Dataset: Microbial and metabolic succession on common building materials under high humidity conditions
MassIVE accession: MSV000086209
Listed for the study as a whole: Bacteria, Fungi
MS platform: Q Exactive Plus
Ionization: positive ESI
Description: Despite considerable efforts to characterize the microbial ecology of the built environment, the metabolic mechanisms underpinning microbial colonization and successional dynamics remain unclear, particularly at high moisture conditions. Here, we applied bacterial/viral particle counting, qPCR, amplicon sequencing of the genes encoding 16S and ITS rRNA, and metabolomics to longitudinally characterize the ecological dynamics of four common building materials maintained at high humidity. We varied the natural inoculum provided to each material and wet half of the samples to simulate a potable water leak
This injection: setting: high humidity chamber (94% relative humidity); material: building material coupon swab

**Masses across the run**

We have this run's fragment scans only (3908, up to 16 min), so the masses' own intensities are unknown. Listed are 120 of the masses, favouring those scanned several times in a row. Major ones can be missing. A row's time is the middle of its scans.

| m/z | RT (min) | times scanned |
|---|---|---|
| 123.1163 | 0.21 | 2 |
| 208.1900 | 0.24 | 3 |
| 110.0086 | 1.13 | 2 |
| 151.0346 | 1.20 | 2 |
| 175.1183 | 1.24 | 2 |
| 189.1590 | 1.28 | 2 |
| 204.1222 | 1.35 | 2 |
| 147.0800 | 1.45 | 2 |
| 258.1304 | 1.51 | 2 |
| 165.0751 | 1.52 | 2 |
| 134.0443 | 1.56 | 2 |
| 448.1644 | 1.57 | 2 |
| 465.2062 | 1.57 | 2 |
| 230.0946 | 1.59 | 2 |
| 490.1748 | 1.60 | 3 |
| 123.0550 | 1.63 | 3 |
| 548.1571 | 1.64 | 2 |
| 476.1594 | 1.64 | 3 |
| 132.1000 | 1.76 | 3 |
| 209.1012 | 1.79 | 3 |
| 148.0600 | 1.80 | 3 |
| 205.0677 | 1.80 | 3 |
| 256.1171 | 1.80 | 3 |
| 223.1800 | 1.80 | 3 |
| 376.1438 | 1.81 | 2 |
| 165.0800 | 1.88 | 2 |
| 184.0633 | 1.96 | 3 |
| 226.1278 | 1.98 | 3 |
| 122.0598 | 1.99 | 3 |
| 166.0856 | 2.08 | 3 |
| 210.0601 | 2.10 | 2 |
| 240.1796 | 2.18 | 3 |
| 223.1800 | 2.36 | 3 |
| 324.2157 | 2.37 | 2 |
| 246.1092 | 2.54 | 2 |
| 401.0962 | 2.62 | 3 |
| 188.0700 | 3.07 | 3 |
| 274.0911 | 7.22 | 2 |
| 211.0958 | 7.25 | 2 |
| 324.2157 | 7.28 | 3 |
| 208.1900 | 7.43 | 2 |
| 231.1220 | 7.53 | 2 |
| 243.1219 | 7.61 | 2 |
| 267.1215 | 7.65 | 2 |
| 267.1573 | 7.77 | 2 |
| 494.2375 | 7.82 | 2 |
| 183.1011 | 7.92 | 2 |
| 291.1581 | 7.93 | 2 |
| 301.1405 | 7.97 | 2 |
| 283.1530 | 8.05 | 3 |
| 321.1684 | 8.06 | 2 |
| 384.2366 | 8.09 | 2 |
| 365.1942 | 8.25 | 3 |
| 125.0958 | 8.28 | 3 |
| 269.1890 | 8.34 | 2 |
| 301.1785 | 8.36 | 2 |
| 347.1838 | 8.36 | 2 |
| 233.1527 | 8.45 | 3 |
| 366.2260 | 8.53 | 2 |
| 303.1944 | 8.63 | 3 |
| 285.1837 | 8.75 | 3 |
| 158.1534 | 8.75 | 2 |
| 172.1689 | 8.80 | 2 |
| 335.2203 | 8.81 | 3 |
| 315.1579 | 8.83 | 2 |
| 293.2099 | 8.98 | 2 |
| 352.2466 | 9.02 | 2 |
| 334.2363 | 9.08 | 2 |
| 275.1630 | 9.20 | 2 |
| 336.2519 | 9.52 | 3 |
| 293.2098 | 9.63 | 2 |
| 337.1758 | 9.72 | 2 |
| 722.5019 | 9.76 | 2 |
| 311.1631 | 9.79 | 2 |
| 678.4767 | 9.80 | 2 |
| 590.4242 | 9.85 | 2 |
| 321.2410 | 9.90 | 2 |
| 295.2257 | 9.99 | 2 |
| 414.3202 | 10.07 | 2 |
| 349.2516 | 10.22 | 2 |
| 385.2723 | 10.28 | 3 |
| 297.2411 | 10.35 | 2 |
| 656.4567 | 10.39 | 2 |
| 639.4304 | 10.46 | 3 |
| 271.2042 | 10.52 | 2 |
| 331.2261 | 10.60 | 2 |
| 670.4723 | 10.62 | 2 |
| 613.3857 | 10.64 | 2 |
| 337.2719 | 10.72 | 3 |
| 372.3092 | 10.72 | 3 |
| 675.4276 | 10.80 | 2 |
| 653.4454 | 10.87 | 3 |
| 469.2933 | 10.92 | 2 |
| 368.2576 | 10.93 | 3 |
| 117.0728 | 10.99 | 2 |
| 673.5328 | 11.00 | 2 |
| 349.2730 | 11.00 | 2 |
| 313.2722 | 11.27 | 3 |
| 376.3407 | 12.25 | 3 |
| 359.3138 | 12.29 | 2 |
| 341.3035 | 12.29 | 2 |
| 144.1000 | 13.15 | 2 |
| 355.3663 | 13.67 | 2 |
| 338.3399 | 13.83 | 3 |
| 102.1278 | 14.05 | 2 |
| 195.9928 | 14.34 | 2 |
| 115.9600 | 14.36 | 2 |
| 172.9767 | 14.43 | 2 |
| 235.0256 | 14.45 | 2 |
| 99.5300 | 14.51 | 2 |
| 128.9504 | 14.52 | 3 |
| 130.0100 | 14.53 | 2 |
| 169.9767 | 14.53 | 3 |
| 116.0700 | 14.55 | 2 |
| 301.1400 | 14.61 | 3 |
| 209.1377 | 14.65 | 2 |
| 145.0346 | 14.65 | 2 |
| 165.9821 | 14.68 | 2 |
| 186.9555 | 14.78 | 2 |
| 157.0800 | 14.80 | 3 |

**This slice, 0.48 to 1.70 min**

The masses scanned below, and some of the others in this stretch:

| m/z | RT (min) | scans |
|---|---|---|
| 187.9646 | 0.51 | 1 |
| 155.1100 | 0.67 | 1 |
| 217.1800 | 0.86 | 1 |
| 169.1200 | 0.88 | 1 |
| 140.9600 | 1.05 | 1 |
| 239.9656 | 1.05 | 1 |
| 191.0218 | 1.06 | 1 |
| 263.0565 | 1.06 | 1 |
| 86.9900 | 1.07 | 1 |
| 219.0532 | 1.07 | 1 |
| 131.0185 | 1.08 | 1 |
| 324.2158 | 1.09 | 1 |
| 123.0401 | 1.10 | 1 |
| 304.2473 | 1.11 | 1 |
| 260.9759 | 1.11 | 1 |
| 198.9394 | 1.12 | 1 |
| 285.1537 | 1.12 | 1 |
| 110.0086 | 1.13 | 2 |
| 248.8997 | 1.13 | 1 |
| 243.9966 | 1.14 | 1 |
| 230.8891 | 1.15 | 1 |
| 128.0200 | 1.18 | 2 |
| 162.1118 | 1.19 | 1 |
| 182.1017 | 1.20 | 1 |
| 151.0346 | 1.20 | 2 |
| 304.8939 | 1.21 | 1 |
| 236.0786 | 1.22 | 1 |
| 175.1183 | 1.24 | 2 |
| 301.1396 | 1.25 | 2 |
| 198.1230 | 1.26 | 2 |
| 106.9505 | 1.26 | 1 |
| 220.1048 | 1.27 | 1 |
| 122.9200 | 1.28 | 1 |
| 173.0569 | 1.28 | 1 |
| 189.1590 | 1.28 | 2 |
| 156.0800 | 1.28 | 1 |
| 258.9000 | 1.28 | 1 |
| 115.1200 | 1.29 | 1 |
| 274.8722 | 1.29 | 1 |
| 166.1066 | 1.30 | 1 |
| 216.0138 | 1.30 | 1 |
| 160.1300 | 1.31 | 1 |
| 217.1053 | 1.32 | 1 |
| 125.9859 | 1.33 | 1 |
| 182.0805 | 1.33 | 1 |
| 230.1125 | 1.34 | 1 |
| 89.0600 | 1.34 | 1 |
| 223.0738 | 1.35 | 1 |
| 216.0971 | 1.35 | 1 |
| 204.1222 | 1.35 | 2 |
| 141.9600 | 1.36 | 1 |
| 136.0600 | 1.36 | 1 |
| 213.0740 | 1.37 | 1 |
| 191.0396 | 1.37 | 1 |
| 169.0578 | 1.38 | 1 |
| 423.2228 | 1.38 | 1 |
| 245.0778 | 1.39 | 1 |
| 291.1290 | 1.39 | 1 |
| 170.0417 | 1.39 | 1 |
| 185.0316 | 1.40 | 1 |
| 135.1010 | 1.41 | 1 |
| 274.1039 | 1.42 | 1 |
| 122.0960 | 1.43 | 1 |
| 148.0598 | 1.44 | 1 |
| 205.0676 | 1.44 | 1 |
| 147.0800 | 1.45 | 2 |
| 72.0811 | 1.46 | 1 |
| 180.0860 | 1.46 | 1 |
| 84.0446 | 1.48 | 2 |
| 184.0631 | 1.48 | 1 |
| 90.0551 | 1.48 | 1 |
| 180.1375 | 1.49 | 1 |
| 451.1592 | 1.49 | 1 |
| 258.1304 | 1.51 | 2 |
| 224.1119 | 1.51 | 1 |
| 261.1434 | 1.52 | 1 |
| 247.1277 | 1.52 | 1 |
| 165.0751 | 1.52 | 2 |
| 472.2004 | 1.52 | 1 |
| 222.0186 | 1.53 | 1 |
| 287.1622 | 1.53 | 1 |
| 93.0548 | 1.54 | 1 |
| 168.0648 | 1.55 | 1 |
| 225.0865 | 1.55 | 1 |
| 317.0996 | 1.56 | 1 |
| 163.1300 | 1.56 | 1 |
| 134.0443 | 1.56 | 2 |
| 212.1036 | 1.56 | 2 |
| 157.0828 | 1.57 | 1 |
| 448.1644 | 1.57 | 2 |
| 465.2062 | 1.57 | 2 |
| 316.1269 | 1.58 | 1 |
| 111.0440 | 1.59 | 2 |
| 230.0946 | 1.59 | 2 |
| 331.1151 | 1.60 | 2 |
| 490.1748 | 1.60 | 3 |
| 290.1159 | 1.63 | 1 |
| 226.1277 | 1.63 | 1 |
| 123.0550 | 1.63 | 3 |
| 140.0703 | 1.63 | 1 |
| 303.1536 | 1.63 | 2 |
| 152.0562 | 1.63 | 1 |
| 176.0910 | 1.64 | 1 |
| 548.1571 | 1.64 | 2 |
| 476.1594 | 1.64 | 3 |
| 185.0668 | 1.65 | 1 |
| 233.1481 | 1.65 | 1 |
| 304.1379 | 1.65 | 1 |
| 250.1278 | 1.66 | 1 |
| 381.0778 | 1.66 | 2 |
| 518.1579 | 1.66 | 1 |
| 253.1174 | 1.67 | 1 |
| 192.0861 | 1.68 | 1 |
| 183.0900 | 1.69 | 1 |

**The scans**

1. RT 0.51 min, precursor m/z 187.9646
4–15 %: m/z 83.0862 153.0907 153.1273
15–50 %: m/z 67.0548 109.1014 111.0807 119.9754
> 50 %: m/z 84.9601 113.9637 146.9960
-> Precursor loses C2H2O3 to 113.9637.

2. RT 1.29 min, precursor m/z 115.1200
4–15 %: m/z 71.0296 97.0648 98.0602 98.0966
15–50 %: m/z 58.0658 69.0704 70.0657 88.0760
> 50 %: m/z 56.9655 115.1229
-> Ion formula C6H15N2+; adduct and structure open.

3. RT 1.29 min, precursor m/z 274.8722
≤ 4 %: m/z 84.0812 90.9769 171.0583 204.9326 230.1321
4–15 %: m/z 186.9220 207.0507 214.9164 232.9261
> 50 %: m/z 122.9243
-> Likely inorganic or metal-containing ion. (p = 0.80)

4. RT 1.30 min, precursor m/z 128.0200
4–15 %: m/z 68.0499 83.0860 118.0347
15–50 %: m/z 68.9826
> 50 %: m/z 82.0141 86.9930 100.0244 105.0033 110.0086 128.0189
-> Probably not a sample metabolite as such: magnesium adduct ion, MgC3H6NO3+. (p = 0.56)

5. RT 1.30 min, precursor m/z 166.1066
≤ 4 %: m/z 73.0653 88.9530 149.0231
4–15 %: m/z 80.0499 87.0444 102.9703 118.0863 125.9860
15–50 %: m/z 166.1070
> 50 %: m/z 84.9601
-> Tentative composition C6H16NO4+. This spectrum alone may not be enough to confirm it. Some main peaks are unassigned, so the spectrum may be mixed.

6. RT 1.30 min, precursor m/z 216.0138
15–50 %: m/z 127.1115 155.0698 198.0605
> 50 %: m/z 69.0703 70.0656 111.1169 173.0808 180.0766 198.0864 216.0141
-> Not annotated.

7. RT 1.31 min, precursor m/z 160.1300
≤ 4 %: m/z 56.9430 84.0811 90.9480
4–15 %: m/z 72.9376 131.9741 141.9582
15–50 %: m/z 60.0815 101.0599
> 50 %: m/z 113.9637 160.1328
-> Tentative composition C8H18NO2+.

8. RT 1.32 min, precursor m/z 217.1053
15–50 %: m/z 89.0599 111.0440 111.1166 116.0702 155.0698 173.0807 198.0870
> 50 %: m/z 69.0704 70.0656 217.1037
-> Low-mass fragments fit 111.1166 C8H15+, 111.0440 C6H7O2+, 89.0599 C4H9O2+, 70.0656 C4H8N+.

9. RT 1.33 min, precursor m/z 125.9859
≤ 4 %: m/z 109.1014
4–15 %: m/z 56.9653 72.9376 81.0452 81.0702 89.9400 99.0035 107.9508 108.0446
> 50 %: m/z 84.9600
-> Likely inorganic or metal-containing ion. (p = 0.80)

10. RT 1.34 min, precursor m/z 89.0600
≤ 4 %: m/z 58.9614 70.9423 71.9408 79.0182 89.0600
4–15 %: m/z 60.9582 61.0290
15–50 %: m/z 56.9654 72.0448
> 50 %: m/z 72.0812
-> Precursor loses C2H4 to 61.0290. Low-mass fragments fit 61.0290 C2H5O2+.

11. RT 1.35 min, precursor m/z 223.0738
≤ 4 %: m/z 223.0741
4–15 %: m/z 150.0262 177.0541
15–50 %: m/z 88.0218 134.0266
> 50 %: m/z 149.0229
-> Ion formula C7H15N2O4S+; adduct and structure open. This scan alone may not settle the call. Some main peaks are unassigned, so the spectrum may be mixed.

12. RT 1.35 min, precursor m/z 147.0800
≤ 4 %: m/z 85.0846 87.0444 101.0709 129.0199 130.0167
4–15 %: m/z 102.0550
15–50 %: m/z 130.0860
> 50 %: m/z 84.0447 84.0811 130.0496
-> Low-mass fragments fit 84.0811 C5H10N+.

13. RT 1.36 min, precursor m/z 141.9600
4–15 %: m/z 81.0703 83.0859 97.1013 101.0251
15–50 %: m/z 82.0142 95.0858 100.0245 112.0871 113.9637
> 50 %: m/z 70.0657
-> No annotation.

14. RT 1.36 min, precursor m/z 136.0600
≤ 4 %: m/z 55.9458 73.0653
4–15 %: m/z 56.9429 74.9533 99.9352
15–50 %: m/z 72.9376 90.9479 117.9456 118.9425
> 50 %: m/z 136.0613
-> Tentative composition C4H10NO4+.

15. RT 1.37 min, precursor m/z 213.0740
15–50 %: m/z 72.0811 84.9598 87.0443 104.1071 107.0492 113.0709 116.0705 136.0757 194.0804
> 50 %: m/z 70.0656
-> [M+K]+ of C6H14N4O2; a weak lead is Arginine, NC(N)=NCCCC(N)C(=O)O or something close to it. This ion alone may not settle the call. (p = 0.60).
Assigned peaks: 116.0705 = C5H10NO2+ (loss of CH4KN3) | 113.0709 = C5H9N2O+ | 104.1071 = C5H14NO+ | 87.0443 = C4H7O2+ | 72.0811 = C4H10N+ | 70.0656 = C4H8N+

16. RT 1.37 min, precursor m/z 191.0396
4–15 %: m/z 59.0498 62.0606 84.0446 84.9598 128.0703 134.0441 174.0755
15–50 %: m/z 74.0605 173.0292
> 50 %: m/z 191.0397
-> Precursor loses H2O to 173.0292. Low-mass fragments fit 59.0498 C3H7O+.

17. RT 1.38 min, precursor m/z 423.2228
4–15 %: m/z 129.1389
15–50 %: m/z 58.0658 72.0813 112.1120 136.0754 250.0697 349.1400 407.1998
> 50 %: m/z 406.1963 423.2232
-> C20H31N4O6+; most likely C20H30N4O6 as [M+H]+. No structure assigned. (p = 0.91). Class: Carboxylic acids and derivatives.
Ranked candidates for C20H30N4O6 [M+H]+: TMC-52B, NCCCNCCCCNC(=O)C(Cc1ccc(O)cc1)NC(=O)C1OC1C(=O)O 23% | NCCCCN(CCCN)C(=O)C(Cc1ccc(O)cc1)NC(=O)C1OC1C(=O)O 14% | TMC-52A, NCCCCNCCCNC(=O)C(Cc1ccc(O)cc1)NC(=O)C1OC1C(=O)O 8% | none of these 55%
Assigned peaks: 423.2232 = precursor | 406.1963 = C20H28N3O6+ (loss of NH3) | 349.1400 = C17H21N2O6+ (loss of C3H10N2) | 250.0697 = C12H12NO5+ | 136.0754 = C8H10NO+ | 129.1389 = C7H17N2+ | 112.1120 = C7H14N+ | 72.0813 = C4H10N+ | 58.0658 = C3H8N+

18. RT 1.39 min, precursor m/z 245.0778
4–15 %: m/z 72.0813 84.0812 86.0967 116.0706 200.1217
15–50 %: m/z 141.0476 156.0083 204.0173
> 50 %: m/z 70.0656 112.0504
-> Low-mass fragments fit 116.0706 C5H10NO2+, 86.0967 C5H12N+, 84.0812 C5H10N+, 72.0813 C4H10N+, 70.0656 C4H8N+.

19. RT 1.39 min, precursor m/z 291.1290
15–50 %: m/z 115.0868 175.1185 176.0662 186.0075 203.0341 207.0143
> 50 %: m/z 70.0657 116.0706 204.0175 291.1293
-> Likely Argininosuccinic acid, N=C(NCCCC(N)C(=O)O)NC(CC(=O)O)C(=O)O (C10H18N4O6, [M+H]+). (p = 0.72). Class: Carboxylic acids and derivatives. This scan alone may not settle the call.
Ranked candidates for C10H18N4O6 [M+H]+: Argininosuccinic acid, N=C(NCCCC(N)C(=O)O)NC(CC(=O)O)C(=O)O 75% | N=C(N)N(CCCC(N)C(=O)O)C(CC(=O)O)C(=O)O 7% | none of these 18%
Assigned peaks: 291.1293 = precursor | 176.0662 = C5H10N3O4+ | 175.1185 = C6H15N4O2+ | 116.0706 = C5H10NO2+ | 115.0868 = C5H11N2O+ | 70.0657 = C4H8N+

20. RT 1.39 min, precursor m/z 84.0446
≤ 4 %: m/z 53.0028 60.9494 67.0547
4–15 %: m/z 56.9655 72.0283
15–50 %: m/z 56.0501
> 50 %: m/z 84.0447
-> C4H6NO+; most likely C4H5NO as [M+H]+. No structure assigned. (p = 0.76).
Assigned peaks: 84.0447 = precursor | 56.0501 = C3H6N+ (loss of CO)

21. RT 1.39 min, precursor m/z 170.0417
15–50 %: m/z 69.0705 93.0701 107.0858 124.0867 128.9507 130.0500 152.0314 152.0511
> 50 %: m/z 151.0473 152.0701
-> Tentative composition C5H9NNaO4+. Some main peaks are unassigned, so the spectrum may be mixed.

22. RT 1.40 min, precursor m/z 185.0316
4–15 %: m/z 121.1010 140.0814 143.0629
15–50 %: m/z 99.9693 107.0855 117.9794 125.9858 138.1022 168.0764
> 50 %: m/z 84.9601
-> Tentative composition C5H10KN2O3+. This ion alone may not settle the call. Some main peaks are unassigned, so the spectrum may be mixed.

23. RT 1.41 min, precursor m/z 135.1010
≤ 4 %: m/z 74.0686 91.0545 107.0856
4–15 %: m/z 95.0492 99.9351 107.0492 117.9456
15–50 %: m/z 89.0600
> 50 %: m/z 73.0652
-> Likely 2-(2-Ethoxyethoxy)ethanol, CCOCCOCCO (C6H14O3, [M+H]+). (p = 0.74). Class: Organooxygen compounds. This scan alone may not settle the call.
Ranked candidates for C6H14O3 [M+H]+: 2-(2-Ethoxyethoxy)ethanol, CCOCCOCCO 74% | none of these 26%
Assigned peaks: 89.0600 = C4H9O2+ (loss of C2H6O) | 73.0652 = C4H9O+ (loss of C2H6O2)

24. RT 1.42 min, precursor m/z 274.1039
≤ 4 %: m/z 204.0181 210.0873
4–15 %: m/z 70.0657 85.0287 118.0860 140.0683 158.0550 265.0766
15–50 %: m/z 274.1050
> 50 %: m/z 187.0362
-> Tentative composition C13H17NNaO4+. This scan alone may not settle the call. (p = 0.72).
Ranked candidates for C13H17NO4 [M+Na]+: 2-hydroxy-3-methoxy-5-(morpholin-4-ylmethyl)benzaldehyde, COc1cc(CN2CCOCC2)cc(C=O)c1O 12% | none of these 88%
Assigned peaks: 274.1050 = precursor | 187.0362 = C9H8NaO3+ (loss of C4H9NO) | 140.0683 = C5H11NNaO2+ | 118.0860 = C5H12NO2+ | 85.0287 = C4H5O2+ | 70.0657 = C4H8N+

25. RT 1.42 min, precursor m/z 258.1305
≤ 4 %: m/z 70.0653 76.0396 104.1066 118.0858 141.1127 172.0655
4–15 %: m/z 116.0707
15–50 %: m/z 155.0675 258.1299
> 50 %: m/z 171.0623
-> Tentative composition C10H21NNaO5+. (p = 0.63).
Assigned peaks: 258.1299 = precursor | 171.0623 = C6H12NaO4+ (loss of C4H9NO) | 155.0675 = C6H12NaO3+ | 116.0707 = C5H10NO2+

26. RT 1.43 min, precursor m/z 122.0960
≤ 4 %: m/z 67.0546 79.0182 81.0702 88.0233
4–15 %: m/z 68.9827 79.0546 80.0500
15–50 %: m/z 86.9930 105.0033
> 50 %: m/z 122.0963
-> Ion formula C8H12N+; adduct and structure open. This scan alone may not settle the call.

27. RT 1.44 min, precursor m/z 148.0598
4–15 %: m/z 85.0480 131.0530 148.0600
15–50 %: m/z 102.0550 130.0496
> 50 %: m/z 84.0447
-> C5H9NO4, seen as [M+H]+. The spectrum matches glutamic acid, C(=O)(O)CCC(N)C(=O)O (MSI level 2).
Assigned peaks: 148.0600 = precursor | 130.0496 = C5H8NO3+ (loss of H2O) | 102.0550 = C4H8NO2+ (loss of CH2O2) | 84.0447 = C4H6NO+ (loss of CH2O2 + H2O)

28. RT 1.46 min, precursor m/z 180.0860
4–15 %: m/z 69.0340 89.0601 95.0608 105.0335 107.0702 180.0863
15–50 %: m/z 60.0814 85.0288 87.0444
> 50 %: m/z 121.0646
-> Ion formula C6H14NO5+; adduct and structure open.

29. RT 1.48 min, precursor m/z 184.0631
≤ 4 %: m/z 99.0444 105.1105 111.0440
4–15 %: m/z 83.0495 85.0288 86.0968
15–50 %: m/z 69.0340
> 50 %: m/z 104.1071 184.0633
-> Tentative composition C5H14NO4S+. (p = 0.83). Class: Organic sulfuric acids and derivatives.
Assigned peaks: 184.0633 = precursor | 104.1071 = C5H14NO+ (loss of SO3) | 86.0968 = C5H12N+ (loss of H2O4S) | 85.0288 = C4H5O2+ | 83.0495 = C5H7O+ | 69.0340 = C4H5O+

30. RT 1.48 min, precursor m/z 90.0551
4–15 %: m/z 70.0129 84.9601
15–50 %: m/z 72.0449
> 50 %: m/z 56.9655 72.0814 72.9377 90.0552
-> C3H8NO2+; most likely C3H7NO2 as [M+H]+. No structure assigned. Some main peaks are unassigned, so the spectrum may be mixed.

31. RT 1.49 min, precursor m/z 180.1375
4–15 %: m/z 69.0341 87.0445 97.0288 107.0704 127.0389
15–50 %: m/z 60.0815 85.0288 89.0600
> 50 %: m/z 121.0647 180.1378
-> Ion formula C11H18NO+; adduct and structure open. This scan alone may not settle the call. (p = 0.98).
Ranked candidates for C11H18NO [M]+: benzyl-(2-hydroxyethyl)-dimethylazanium, C[N+](C)(CCO)Cc1ccccc1 17% | none of these 83%
Assigned peaks: 180.1378 = precursor | 121.0647 = C8H9O+ (loss of C3H9N) | 69.0341 = C4H5O+ | 60.0815 = C3H10N+

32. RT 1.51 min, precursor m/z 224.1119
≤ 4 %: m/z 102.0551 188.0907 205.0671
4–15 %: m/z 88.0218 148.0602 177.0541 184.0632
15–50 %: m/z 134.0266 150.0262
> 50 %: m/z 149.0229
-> Tentative composition C8H18NO6+. This ion alone may not settle the call. Some main peaks are unassigned, so the spectrum may be mixed.

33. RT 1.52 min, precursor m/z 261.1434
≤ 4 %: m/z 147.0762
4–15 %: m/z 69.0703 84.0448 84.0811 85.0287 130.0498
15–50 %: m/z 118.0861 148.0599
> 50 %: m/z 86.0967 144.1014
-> [M+H]+ of C11H20N2O5; a weak lead is Leu-Glu, CC(C)CC(N)C(=O)NC(CCC(=O)O)C(=O)O or something close to it. (p = 0.59). Class: Carboxylic acids and derivatives.
Assigned peaks: 148.0599 = C5H10NO4+ | 144.1014 = C7H14NO2+ | 130.0498 = C5H8NO3+ | 118.0861 = C5H12NO2+ | 86.0967 = C5H12N+ | 85.0287 = C4H5O2+ | 84.0811 = C5H10N+ | 84.0448 = C4H6NO+ | 69.0703 = C5H9+

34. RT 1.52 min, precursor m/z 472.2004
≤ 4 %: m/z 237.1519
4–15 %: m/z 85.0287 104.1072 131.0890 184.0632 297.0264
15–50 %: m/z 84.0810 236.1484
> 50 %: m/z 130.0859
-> C18H34NO13+; most likely C18H33NO13 as [M+H]+. No structure assigned. (p = 0.84).
Assigned peaks: 236.1484 = C10H22NO5+ | 130.0859 = C6H12NO2+ | 104.1072 = C5H14NO+ | 85.0287 = C4H5O2+ | 84.0810 = C5H10N+

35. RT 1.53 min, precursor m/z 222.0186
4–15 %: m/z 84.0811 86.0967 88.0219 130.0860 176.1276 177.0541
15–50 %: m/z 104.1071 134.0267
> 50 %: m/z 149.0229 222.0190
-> Tentative composition C5H13KNO4S+. This ion alone may not settle the call. Some main peaks are unassigned, so the spectrum may be mixed.

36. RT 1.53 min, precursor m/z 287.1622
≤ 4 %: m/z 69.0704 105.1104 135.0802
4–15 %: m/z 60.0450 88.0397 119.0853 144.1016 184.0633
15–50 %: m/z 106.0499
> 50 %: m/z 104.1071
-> Low-mass fragments fit 119.0853 C9H11+, 106.0499 C3H8NO3+, 104.1071 C5H14NO+, 60.0450 C2H6NO+.

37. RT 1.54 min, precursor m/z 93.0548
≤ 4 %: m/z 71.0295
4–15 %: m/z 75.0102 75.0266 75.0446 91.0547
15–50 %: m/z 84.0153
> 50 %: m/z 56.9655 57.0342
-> Ion formula C3H9O3+; adduct and structure open. This ion alone may not settle the call. Some main peaks are unassigned, so the spectrum may be mixed.

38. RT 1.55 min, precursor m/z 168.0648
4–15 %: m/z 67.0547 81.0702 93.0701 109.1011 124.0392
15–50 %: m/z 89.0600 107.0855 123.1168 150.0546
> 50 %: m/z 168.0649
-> Tentative composition C8H10NO3+.

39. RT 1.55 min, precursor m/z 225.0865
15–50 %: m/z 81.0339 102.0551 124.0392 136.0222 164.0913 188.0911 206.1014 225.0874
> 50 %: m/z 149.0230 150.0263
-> Ion formula C10H13N2O4+; adduct and structure open. This scan alone may not settle the call.

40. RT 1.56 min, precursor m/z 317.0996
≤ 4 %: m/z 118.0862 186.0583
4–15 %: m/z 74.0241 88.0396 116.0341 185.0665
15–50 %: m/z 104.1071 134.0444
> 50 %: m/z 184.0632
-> Low-mass fragments fit 116.0341 C4H6NO3+, 104.1071 C5H14NO+, 88.0396 C3H6NO2+, 74.0241 C2H4NO2+.

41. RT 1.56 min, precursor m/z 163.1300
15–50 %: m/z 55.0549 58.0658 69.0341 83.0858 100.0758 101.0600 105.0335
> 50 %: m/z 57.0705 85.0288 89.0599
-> Low-mass fragments fit 89.0599 C4H9O2+.

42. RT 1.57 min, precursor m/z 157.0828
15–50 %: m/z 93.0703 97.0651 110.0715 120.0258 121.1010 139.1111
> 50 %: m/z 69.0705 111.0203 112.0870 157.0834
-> No confident match or formula.

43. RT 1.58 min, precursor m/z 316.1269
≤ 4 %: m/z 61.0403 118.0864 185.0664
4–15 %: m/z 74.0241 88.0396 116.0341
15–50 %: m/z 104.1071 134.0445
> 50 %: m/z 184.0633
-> Formula candidates: C16H18N3O4+, score 0.15. Low-mass fragments fit 116.0341 C4H6NO3+, 104.1071 C5H14NO+, 88.0396 C3H6NO2+, 74.0241 C2H4NO2+.

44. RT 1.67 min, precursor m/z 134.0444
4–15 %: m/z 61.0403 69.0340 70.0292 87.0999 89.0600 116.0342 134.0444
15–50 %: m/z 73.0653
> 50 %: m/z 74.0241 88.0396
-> Likely Aspartic acid, NC(CC(=O)O)C(=O)O (C4H7NO4, [M+H]+). (p = 0.81). Class: Carboxylic acids and derivatives.
Ranked candidates for C4H7NO4 [M+H]+: Aspartic acid, NC(CC(=O)O)C(=O)O 81% | none of these 19%
Assigned peaks: 134.0444 = precursor | 116.0342 = C4H6NO3+ (loss of H2O) | 88.0396 = C3H6NO2+ (loss of CH2O2) | 74.0241 = C2H4NO2+ (loss of C2H4O2) | 70.0292 = C3H4NO+ (loss of CH2O2 + H2O)

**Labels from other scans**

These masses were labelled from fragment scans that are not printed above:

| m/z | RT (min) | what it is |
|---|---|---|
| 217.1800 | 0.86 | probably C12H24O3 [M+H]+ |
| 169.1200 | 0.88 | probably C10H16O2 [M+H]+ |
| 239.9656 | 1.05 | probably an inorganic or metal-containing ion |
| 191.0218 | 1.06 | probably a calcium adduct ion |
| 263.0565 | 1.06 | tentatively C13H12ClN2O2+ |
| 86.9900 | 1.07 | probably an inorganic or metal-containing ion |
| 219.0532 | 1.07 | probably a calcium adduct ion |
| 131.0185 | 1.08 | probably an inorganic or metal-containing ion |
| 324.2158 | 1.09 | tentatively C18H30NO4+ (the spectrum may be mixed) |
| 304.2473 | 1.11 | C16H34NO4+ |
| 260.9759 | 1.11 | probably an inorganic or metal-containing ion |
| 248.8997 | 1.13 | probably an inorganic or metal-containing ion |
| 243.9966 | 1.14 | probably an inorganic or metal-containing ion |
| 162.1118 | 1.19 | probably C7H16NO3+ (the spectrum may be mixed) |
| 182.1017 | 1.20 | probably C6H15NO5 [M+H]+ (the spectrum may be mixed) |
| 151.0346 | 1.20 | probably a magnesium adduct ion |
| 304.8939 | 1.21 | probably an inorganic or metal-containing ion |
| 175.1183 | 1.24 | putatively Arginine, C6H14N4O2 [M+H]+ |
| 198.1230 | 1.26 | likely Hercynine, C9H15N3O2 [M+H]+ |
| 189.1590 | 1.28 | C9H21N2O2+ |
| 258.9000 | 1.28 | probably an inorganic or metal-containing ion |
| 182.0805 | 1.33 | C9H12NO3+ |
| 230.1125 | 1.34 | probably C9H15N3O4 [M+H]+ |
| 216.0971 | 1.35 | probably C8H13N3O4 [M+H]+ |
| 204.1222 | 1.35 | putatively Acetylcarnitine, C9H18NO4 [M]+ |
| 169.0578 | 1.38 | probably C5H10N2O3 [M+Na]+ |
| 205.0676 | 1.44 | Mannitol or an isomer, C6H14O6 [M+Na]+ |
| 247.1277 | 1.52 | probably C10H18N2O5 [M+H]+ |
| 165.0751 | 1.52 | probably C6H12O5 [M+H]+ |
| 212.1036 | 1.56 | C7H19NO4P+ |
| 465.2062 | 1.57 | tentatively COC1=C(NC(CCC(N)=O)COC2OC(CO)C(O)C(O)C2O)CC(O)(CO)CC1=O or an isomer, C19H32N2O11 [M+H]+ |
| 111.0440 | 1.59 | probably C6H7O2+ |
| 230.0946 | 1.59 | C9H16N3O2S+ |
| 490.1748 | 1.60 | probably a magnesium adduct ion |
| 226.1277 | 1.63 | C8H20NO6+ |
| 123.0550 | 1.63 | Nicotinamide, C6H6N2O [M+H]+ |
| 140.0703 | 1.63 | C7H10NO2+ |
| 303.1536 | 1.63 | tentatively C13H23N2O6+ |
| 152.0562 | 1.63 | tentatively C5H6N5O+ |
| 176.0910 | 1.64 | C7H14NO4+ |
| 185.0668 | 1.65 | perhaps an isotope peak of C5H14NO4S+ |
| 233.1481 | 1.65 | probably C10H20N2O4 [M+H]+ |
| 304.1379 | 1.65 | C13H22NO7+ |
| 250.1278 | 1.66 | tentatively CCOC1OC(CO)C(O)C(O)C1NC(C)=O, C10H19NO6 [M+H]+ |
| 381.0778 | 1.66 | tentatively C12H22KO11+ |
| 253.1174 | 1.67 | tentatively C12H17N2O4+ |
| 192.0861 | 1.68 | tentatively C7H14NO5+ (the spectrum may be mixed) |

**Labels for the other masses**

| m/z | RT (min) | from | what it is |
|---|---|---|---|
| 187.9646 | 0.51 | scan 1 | unknown |
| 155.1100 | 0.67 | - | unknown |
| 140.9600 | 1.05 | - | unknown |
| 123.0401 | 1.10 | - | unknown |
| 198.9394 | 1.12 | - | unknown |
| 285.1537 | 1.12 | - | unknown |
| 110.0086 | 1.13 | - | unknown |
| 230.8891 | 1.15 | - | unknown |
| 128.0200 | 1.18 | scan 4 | probably a magnesium adduct ion |
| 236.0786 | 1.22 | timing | probably [M+K]+ of the molecule that gives 198.1230 (likely Hercynine) |
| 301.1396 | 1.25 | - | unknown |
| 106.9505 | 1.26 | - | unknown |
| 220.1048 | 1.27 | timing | probably [M+Na]+ of the molecule that gives 198.1230 (likely Hercynine) |
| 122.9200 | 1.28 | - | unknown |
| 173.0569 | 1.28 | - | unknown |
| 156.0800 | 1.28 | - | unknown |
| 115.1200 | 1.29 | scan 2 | probably C6H15N2+ |
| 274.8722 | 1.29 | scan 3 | probably an inorganic or metal-containing ion |
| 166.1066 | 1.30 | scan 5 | tentatively C6H16NO4+ (the spectrum may be mixed) |
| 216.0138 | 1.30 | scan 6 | unknown |
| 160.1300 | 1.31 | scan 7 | tentatively C8H18NO2+ |
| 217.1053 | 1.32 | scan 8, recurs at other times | unknown (perhaps background, or a peak's tail) |
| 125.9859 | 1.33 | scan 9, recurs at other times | probably an inorganic or metal-containing ion (perhaps background, or a peak's tail) |
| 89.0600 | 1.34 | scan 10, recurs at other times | unknown (perhaps background, or a peak's tail) |
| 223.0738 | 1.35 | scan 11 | probably C7H15N2O4S+ (the spectrum may be mixed) |
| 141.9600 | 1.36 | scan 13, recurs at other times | unknown (perhaps background, or a peak's tail) |
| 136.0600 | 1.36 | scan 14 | tentatively C4H10NO4+ |
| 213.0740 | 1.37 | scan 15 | tentatively Arginine or an isomer, C6H14N4O2 [M+K]+ |
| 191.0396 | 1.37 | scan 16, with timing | probably [M+2Na-H]+ of the molecule that gives 169.0578 (C5H10N2O3) |
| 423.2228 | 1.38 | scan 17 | probably C20H30N4O6 [M+H]+ |
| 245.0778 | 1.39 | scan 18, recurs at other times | unknown (perhaps background, or a peak's tail) |
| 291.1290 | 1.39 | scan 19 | likely Argininosuccinic acid, C10H18N4O6 [M+H]+ |
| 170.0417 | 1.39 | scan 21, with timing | probably [M+Na]+ of the molecule that gives 148.0598 (putatively glutamic acid) |
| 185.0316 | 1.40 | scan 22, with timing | probably [M+K]+ of the molecule that gives 169.0578 (C5H10N2O3) |
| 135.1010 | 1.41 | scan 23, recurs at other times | likely 2-(2-Ethoxyethoxy)ethanol, C6H14O3 [M+H]+, usually a lab contaminant (perhaps background, or a peak's tail) |
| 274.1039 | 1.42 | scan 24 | tentatively C13H17NNaO4+ |
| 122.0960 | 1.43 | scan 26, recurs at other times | probably C8H12N+ (perhaps background, or a peak's tail) |
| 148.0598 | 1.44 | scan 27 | putatively glutamic acid, C5H9NO4 [M+H]+ |
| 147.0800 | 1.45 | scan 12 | unknown |
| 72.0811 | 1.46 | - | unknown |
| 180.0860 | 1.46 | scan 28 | probably C6H14NO5+ |
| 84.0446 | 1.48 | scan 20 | probably C4H5NO [M+H]+ |
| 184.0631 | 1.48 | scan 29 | tentatively C5H14NO4S+ |
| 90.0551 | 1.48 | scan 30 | probably C3H7NO2 [M+H]+ (the spectrum may be mixed) |
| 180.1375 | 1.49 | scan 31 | probably C11H18NO+ |
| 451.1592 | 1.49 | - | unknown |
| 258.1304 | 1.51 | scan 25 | tentatively C10H21NNaO5+ |
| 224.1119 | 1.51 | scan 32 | tentatively C8H18NO6+ (the spectrum may be mixed) |
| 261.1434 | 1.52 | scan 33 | tentatively Leu-Glu or an isomer, C11H20N2O5 [M+H]+ |
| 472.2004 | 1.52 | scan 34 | probably C18H33NO13 [M+H]+ |
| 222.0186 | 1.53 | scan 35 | tentatively C5H13KNO4S+ (the spectrum may be mixed) |
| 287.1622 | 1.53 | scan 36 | unknown |
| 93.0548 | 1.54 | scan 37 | probably C3H9O3+ (the spectrum may be mixed) |
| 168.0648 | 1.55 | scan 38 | tentatively C8H10NO3+ |
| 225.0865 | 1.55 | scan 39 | probably C10H13N2O4+ |
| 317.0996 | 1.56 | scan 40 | unknown |
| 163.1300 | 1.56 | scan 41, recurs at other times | unknown (perhaps background, or a peak's tail) |
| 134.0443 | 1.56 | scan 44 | likely Aspartic acid, C4H7NO4 [M+H]+ |
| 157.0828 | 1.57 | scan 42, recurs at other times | unknown (perhaps background, or a peak's tail) |
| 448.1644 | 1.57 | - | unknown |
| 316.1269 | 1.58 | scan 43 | unknown |
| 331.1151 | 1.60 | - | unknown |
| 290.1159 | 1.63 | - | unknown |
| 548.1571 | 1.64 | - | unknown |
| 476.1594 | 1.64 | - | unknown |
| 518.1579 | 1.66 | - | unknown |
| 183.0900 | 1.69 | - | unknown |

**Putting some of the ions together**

- At 1.26 min, 3 masses probably come from one molecule, likely Hercynine (C9H15N3O2): 198.1230 [M+H]+, 220.1048 [M+Na]+ and 236.0786 [M+K]+.
- At 1.38 min, 3 masses probably come from one molecule, C5H10N2O3: 169.0578 [M+Na]+, 185.0316 [M+K]+ and 191.0396 [M+2Na-H]+.
- At 1.44 min, 2 masses probably come from one molecule, putatively glutamic acid (C5H9NO4): 148.0598 [M+H]+ and 170.0417 [M+Na]+.